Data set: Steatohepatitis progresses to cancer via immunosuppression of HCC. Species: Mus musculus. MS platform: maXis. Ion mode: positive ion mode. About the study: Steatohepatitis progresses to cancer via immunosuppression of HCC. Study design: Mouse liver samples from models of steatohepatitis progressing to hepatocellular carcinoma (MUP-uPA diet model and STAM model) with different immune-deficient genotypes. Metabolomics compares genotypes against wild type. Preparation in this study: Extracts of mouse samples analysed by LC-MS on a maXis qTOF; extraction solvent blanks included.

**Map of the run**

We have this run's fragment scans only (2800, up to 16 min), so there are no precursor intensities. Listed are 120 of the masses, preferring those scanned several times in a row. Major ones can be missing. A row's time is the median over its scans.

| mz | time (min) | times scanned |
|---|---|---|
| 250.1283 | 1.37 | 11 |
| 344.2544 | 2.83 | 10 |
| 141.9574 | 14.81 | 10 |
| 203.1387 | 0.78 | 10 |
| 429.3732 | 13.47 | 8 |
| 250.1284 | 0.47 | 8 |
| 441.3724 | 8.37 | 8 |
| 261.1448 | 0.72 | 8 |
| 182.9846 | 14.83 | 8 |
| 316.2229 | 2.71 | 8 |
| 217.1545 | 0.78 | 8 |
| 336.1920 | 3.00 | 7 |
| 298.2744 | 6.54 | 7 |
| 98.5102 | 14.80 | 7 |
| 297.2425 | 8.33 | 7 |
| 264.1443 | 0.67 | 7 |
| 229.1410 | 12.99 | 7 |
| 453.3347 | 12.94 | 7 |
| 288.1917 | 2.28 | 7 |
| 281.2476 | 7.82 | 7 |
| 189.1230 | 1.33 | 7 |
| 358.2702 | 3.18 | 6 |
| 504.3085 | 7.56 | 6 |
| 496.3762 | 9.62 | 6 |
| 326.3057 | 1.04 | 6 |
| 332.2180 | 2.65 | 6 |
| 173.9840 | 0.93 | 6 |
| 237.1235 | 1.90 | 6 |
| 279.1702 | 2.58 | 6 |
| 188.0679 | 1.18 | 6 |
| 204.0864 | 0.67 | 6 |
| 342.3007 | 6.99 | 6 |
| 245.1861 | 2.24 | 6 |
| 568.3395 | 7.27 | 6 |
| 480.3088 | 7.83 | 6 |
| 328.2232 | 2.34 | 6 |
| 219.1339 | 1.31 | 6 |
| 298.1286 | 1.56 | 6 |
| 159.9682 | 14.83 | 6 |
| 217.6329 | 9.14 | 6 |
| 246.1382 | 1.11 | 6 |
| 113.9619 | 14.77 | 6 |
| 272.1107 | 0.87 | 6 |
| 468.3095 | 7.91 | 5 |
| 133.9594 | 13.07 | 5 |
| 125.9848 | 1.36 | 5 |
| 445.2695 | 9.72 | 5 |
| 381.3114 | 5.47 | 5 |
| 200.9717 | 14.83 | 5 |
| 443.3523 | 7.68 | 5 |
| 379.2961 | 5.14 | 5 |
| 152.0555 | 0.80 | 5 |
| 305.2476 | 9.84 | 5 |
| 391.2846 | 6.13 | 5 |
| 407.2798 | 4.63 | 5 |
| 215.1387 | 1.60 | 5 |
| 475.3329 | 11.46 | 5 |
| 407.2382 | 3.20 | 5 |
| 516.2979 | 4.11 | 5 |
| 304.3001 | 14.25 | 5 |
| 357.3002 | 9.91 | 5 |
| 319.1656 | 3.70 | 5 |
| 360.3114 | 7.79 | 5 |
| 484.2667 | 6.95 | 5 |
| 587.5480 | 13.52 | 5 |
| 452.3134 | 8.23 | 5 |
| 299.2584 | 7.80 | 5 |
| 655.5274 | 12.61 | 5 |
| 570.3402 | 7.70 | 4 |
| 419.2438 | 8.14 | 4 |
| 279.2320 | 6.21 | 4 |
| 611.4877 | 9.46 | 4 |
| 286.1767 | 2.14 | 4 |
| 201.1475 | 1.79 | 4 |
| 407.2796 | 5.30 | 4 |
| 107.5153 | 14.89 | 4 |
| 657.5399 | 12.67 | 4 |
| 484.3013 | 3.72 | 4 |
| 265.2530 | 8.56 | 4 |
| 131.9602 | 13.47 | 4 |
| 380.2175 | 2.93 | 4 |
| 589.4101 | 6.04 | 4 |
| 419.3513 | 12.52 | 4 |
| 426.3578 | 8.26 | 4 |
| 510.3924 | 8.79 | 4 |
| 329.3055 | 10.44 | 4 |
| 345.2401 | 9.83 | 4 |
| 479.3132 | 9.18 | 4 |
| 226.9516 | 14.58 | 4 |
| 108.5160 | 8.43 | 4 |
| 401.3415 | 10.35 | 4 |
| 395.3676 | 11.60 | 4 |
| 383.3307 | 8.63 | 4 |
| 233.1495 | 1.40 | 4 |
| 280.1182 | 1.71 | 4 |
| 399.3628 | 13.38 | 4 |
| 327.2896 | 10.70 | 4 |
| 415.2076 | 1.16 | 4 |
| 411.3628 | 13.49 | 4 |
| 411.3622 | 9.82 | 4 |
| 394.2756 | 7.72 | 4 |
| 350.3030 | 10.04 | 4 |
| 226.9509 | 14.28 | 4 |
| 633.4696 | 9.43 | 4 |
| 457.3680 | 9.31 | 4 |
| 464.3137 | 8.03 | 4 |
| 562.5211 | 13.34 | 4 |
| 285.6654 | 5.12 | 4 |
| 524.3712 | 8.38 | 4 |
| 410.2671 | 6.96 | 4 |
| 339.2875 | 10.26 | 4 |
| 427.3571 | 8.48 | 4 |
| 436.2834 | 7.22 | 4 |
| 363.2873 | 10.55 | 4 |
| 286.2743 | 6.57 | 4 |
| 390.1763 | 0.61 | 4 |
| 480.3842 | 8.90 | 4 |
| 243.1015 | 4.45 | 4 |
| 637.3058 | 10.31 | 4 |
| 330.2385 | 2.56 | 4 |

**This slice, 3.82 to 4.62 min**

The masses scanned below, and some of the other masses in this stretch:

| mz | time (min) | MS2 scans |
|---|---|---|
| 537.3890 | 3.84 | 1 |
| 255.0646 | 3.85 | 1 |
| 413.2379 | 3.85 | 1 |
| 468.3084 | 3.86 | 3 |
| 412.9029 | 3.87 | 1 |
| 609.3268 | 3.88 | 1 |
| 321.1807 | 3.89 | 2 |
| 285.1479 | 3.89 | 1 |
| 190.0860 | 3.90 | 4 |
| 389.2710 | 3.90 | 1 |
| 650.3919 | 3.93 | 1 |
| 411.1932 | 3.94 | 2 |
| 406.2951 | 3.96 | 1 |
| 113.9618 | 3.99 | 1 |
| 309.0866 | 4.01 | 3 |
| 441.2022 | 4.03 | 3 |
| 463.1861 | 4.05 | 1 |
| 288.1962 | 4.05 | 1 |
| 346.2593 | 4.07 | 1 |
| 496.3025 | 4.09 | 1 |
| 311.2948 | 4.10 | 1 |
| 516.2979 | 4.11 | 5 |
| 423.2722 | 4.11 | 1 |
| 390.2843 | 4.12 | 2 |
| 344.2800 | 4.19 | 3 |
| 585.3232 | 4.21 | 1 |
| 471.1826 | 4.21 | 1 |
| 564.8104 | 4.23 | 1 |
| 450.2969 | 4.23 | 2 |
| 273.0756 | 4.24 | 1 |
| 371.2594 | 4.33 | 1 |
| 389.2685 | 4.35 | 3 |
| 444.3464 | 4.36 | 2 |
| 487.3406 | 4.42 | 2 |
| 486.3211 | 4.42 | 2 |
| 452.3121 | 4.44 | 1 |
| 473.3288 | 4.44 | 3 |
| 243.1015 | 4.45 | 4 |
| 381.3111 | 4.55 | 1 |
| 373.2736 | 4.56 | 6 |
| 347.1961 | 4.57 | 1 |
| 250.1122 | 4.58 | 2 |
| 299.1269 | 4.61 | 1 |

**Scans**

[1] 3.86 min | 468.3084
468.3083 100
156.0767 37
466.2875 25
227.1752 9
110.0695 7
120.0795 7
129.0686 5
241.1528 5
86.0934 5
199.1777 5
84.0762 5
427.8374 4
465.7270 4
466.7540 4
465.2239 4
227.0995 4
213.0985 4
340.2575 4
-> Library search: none. No formula scored well. Low-mass fragments fit 129.0686 C10H9+, 120.0795 C8H10N+. Often a marker: 120.0795 (phenylalanine immonium); isomers are possible.

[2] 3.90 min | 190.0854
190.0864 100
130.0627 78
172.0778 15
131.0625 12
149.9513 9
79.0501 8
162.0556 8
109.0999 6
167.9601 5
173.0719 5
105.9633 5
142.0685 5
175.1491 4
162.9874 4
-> Composition C11H12NO2+; not identified further. A better scan would help confirm this.

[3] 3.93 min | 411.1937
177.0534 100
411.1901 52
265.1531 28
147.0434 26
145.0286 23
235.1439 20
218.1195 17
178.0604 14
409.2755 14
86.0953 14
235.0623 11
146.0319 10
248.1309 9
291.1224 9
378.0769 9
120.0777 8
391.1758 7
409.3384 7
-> Best ion formula, uncertain: C23H27N2O5+. A better scan would help confirm this. Confidence 0.69.
Chance of each structure for C23H26N2O5 [M+H]+: COc1cc(C=CC(=O)NCCCCNC(=O)C=Cc2ccc(O)cc2)ccc1O: 0.24 | Coumaroyl feruloylputrescine, COc1cc(C=CC(=O)N(CCCCN)C(=O)C=Cc2ccc(O)cc2)ccc1O: 0.03 | other: 0.73
Peak formulas, by exact mass: m/z 86.0953 C5H12N+ | m/z 145.0286 C9H5O2+ | m/z 147.0434 C9H7O2+ | m/z 177.0534 C10H9O3+ | m/z 235.0623 C15H9NO2+• | m/z 235.1439 C13H19N2O2+ | m/z 265.1531 C14H21N2O3+ | m/z 291.1224 C16H19O5+ | m/z 411.1901 C23H27N2O5+ precursor

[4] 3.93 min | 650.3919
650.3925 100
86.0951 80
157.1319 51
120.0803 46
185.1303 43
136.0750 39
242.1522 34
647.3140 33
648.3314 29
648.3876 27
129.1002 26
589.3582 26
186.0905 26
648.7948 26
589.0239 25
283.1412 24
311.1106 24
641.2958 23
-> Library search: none. No formula scored well. Low-mass fragments fit 136.0750 C8H10NO+, 120.0803 C8H10N+. Often a marker: 136.0750 (tyrosine immonium), 120.0803 (phenylalanine immonium); isomers are possible.

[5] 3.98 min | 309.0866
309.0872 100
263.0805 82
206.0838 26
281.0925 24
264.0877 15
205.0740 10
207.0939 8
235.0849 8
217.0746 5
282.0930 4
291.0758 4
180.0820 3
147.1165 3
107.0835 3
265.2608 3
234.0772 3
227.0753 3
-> [M+H]+ of C17H12N2O4, probably Flazin, O=C(O)c1cc2c([nH]c3ccccc32)c(-c2ccc(CO)o2)n1. Confidence 0.79.
Chance of each structure for C17H12N2O4 [M+H]+: Flazin, O=C(O)c1cc2c([nH]c3ccccc32)c(-c2ccc(CO)o2)n1: 0.79 | other: 0.21
Peak formulas, by exact mass: m/z 205.0740 C14H9N2+ | m/z 206.0838 C14H10N2+• | m/z 217.0746 C15H9N2+ loss of C2H4O4 | m/z 235.0849 C15H11N2O+ loss of C2H2O3 | m/z 263.0805 C16H11N2O2+ loss of CH2O2 | m/z 264.0877 C16H12N2O2+• | m/z 291.0758 C17H11N2O3+ loss of H2O | m/z 309.0872 C17H13N2O4+ precursor

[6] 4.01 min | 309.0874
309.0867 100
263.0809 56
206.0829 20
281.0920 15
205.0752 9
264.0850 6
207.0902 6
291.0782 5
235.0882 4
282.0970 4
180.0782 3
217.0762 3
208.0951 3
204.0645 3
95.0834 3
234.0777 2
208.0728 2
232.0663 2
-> Likely formula C17H12N2O4 ([M+H]+, ion C17H13N2O4+). A better scan would help confirm this. Confidence 0.80.
Chance of each structure for C17H12N2O4 [M+H]+: Flazin, O=C(O)c1cc2c([nH]c3ccccc32)c(-c2ccc(CO)o2)n1: 0.34 | other: 0.66
Peak formulas, by exact mass: m/z 204.0645 C11H10NO3+ | m/z 205.0752 C14H9N2+ | m/z 206.0829 C14H10N2+• | m/z 207.0902 C14H11N2+ | m/z 263.0809 C16H11N2O2+ loss of CH2O2 | m/z 309.0867 C17H13N2O4+ precursor

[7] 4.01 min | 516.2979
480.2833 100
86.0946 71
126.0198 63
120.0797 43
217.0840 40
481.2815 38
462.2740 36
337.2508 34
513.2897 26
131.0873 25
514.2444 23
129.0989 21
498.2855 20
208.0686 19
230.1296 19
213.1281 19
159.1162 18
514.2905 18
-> Best ion formula, uncertain: C26H46NO7S+.

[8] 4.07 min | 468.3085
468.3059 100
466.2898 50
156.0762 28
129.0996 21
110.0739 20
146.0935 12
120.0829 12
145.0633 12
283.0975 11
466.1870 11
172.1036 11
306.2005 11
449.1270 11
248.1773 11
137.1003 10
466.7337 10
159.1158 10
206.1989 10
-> Best ion formula, uncertain: C24H42N3O6+. A better scan would help confirm this.

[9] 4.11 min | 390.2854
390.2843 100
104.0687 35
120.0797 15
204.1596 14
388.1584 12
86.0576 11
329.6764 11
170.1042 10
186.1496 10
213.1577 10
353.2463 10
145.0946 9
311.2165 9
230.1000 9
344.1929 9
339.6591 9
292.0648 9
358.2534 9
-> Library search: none. No formula scored well. Low-mass fragments fit 120.0797 C8H10N+. Often a marker: 120.0797 (phenylalanine immonium); isomers are possible.

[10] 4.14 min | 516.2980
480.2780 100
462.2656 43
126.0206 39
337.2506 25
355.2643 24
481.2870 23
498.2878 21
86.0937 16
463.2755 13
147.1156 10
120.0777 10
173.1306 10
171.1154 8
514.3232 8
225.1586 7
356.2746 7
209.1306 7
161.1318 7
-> Tentatively taurohyocholic acid, CC(CCC(=O)NCCS(=O)(=O)O)C1CCC2C3C(O)C(O)C4CC(O)CCC4(C)C3CCC12C (C26H45NO7S, [M+H]+). Confidence 0.53.
Chance of each structure for C26H45NO7S [M+H]+: taurohyocholic acid, CC(CCC(=O)NCCS(=O)(=O)O)C1CCC2C3C(O)C(O)C4CC(O)CCC4(C)C3CCC12C: 0.53 | CC(CCC(=O)NCCS(=O)(=O)O)C1CCC2C3CC(O)C4CC(O)CCC4(C)C3CC(O)C12C: 0.07 | CC(CCC(=O)NCCS(=O)(=O)O)C1CCC2C3(O)CCC4CC(O)CCC4(C)C3CC(O)C12C: 0.05 | other: 0.35
Peak formulas, by exact mass: m/z 126.0206 C2H8NO3S+ | m/z 147.1156 C11H15+ | m/z 161.1318 C12H17+ | m/z 171.1154 C13H15+ | m/z 209.1306 C16H17+ | m/z 337.2506 C24H33O+ | m/z 355.2643 C21H39O2S+ | m/z 462.2656 C26H40NO4S+ loss of 3 H2O | m/z 498.2878 C26H44NO6S+ loss of H2O

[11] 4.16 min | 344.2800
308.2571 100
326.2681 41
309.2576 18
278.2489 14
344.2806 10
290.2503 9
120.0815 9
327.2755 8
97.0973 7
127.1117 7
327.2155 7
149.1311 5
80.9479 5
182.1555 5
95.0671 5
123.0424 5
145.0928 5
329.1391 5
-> Composition C19H38NO4+; not identified further. A better scan would help confirm this. Confidence 0.97.
Peak formulas, by exact mass: m/z 127.1117 C8H15O+ | m/z 149.1311 C11H17+ | m/z 308.2571 C19H34NO2+ loss of 2 H2O | m/z 326.2681 C19H36NO3+ loss of H2O | m/z 344.2806 C19H38NO4+ precursor

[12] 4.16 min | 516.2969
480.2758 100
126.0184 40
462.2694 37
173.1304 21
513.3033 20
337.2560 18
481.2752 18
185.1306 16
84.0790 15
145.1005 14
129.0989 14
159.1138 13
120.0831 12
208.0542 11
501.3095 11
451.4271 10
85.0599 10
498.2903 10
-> Likely formula C26H45NO7S ([M+H]+, ion C26H46NO7S+). Confidence 0.71. Likely class: Steroids and steroid derivatives. A better scan would help confirm this.
Chance of each structure for C26H45NO7S [M+H]+: taurohyocholic acid, CC(CCC(=O)NCCS(=O)(=O)O)C1CCC2C3C(O)C(O)C4CC(O)CCC4(C)C3CCC12C: 0.13 | CC(CCC(=O)NCCS(=O)(=O)O)C1CCC2C3(O)CCC4CC(O)CCC4(C)C3CC(O)C12C: 0.07 | CC(CCC(=O)NCCS(=O)(=O)O)C1CCC2C3C(O)CC4CC(O)CCC4(C)C3(O)CCC12C: 0.03 | other: 0.77
Peak formulas, by exact mass: m/z 120.0831 C5H14NS+ | m/z 126.0184 C5H4NO3+ | m/z 145.1005 C11H13+ | m/z 185.1306 C14H17+ | m/z 208.0542 C11H12O2S+• | m/z 337.2560 C17H37O6+ | m/z 480.2758 C26H42NO5S+ loss of 2 H2O

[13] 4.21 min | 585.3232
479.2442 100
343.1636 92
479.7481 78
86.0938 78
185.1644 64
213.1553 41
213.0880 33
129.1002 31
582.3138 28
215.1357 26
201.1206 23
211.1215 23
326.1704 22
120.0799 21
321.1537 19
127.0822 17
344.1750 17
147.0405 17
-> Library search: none. No formula scored well. Low-mass fragments fit 120.0799 C8H10N+. Often a marker: 120.0799 (phenylalanine immonium); isomers are possible.

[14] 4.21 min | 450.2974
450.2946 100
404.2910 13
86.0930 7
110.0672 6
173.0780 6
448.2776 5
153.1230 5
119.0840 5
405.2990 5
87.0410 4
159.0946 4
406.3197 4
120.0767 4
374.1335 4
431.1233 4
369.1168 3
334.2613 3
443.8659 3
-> Best ion formula, uncertain: C24H40N3O5+. A better scan would help confirm this.

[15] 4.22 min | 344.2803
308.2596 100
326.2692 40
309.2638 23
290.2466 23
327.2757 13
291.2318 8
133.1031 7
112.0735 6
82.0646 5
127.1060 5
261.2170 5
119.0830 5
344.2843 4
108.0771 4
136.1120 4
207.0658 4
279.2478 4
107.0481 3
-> Composition C19H38NO4+; not identified further. A better scan would help confirm this.

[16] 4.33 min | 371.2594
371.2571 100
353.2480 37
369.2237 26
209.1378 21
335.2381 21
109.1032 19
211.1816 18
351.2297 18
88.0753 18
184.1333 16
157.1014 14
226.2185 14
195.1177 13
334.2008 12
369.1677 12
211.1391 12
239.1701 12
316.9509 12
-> Composition C24H35O3+; not identified further. A better scan would help confirm this.

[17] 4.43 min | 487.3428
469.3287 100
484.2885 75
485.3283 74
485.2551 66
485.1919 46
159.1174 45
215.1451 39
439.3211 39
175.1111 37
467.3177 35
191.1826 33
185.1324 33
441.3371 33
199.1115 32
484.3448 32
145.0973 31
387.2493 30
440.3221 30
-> Best ion formula, uncertain: C30H47O5+.

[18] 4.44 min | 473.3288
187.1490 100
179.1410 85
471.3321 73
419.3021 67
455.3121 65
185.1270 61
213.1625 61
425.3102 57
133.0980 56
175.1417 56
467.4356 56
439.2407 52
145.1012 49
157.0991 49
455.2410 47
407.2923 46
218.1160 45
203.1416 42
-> Best ion formula, uncertain: C29H45O5+. A better scan would help confirm this.

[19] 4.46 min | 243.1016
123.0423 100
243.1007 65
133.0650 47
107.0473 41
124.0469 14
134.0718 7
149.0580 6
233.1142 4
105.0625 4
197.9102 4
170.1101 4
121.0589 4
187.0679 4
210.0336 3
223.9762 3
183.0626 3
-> Composition C15H15O3+; not identified further. A better scan would help confirm this. Much of the strong signal is not assigned to this ion.

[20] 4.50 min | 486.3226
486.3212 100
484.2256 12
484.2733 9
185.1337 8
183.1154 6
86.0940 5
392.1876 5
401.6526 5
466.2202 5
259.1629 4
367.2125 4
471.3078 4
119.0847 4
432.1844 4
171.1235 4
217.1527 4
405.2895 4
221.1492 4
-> Best ion formula, uncertain: C29H44NO5+. A better scan would help confirm this.

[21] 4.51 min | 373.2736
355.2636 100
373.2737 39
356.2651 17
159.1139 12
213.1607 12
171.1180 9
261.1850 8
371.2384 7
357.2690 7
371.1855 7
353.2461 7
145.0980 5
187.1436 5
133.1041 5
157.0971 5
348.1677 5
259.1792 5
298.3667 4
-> Likely formula C24H36O3 ([M+H]+, ion C24H37O3+).

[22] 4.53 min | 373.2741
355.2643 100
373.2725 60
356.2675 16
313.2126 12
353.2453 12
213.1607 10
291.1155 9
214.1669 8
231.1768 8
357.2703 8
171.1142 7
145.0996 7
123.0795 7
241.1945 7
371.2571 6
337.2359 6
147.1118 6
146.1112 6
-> Composition C24H37O3+; not identified further.

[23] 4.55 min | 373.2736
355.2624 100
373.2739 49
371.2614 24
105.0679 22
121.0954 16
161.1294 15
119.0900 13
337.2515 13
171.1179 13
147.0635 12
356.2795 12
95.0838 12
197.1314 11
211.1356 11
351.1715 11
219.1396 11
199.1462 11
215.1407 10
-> Composition C24H37O3+; not identified further.

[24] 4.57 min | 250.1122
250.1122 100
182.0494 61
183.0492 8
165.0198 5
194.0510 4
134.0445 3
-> Tentatively N-(3-methylbut-2-enyl)-2-methylsulfanyl-7H-purin-6-amine, CSc1nc(NCC=C(C)C)c2[nH]cnc2n1 (C11H15N5S, [M+H]+). A better scan would help confirm this. Confidence 0.54.
Chance of each structure for C11H15N5S [M+H]+: N-(3-methylbut-2-enyl)-2-methylsulfanyl-7H-purin-6-amine, CSc1nc(NCC=C(C)C)c2[nH]cnc2n1: 0.54 | other: 0.46
Peak formulas, by exact mass: m/z 134.0445 C5H4N5+ | m/z 182.0494 C6H8N5S+ loss of C5H8 | m/z 250.1122 C11H16N5S+ precursor

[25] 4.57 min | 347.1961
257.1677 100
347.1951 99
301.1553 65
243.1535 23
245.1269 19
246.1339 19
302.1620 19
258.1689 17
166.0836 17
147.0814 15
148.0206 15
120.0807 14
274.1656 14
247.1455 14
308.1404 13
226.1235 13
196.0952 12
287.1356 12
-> Best ion formula, uncertain: C19H27N2O4+. A better scan would help confirm this.

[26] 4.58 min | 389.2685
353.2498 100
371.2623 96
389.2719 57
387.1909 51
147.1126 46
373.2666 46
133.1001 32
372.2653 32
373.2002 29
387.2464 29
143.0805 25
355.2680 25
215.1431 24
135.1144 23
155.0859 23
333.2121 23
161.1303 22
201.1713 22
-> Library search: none. No formula scored well. Low-mass fragments fit 147.1126 C6H15N2O2+, 143.0805 C6H11N2O2+, 133.1001 C10H13+.

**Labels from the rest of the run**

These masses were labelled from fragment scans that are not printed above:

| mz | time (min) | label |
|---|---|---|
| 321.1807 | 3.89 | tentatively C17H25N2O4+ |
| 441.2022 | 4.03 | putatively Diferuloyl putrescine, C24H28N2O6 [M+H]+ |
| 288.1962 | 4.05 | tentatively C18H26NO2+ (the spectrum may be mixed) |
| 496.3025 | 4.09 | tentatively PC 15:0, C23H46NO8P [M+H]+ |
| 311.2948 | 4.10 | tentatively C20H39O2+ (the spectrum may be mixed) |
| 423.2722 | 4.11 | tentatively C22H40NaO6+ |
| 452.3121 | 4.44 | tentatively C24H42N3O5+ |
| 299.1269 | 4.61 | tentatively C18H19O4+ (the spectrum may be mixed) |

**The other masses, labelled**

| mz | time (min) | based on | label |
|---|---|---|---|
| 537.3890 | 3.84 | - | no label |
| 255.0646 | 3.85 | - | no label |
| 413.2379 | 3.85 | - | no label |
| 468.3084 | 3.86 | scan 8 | tentatively C24H42N3O6+ |
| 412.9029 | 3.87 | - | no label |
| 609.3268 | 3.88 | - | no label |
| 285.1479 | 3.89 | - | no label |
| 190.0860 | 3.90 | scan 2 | probably C11H12NO2+ |
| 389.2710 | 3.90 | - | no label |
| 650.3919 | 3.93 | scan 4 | no label |
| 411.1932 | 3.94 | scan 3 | tentatively C23H27N2O5+ |
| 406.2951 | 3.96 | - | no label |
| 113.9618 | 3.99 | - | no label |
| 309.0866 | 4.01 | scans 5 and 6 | likely Flazin, C17H12N2O4 [M+H]+ |
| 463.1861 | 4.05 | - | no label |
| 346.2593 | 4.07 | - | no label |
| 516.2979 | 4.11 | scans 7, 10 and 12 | tentatively taurohyocholic acid, C26H45NO7S [M+H]+ |
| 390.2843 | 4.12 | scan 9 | no label |
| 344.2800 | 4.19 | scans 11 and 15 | probably C19H38NO4+ |
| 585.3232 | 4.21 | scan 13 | no label |
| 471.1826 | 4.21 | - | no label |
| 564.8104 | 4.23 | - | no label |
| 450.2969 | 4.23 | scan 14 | tentatively C24H40N3O5+ |
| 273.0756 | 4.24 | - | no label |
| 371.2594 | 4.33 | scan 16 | probably C24H35O3+ |
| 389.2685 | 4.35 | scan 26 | no label |
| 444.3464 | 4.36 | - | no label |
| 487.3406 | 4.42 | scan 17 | tentatively C30H47O5+ |
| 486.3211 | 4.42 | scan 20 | tentatively C29H44NO5+ |
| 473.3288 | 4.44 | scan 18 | tentatively C29H45O5+ |
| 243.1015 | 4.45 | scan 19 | probably C15H15O3+ (the spectrum may be mixed) |
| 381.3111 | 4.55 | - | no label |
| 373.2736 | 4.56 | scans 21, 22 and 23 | probably C24H36O3 [M+H]+ |
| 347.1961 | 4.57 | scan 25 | tentatively C19H27N2O4+ |
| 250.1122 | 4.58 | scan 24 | tentatively N-(3-methylbut-2-enyl)-2-methylsulfanyl-7H-purin-6-amine, C11H15N5S [M+H]+ |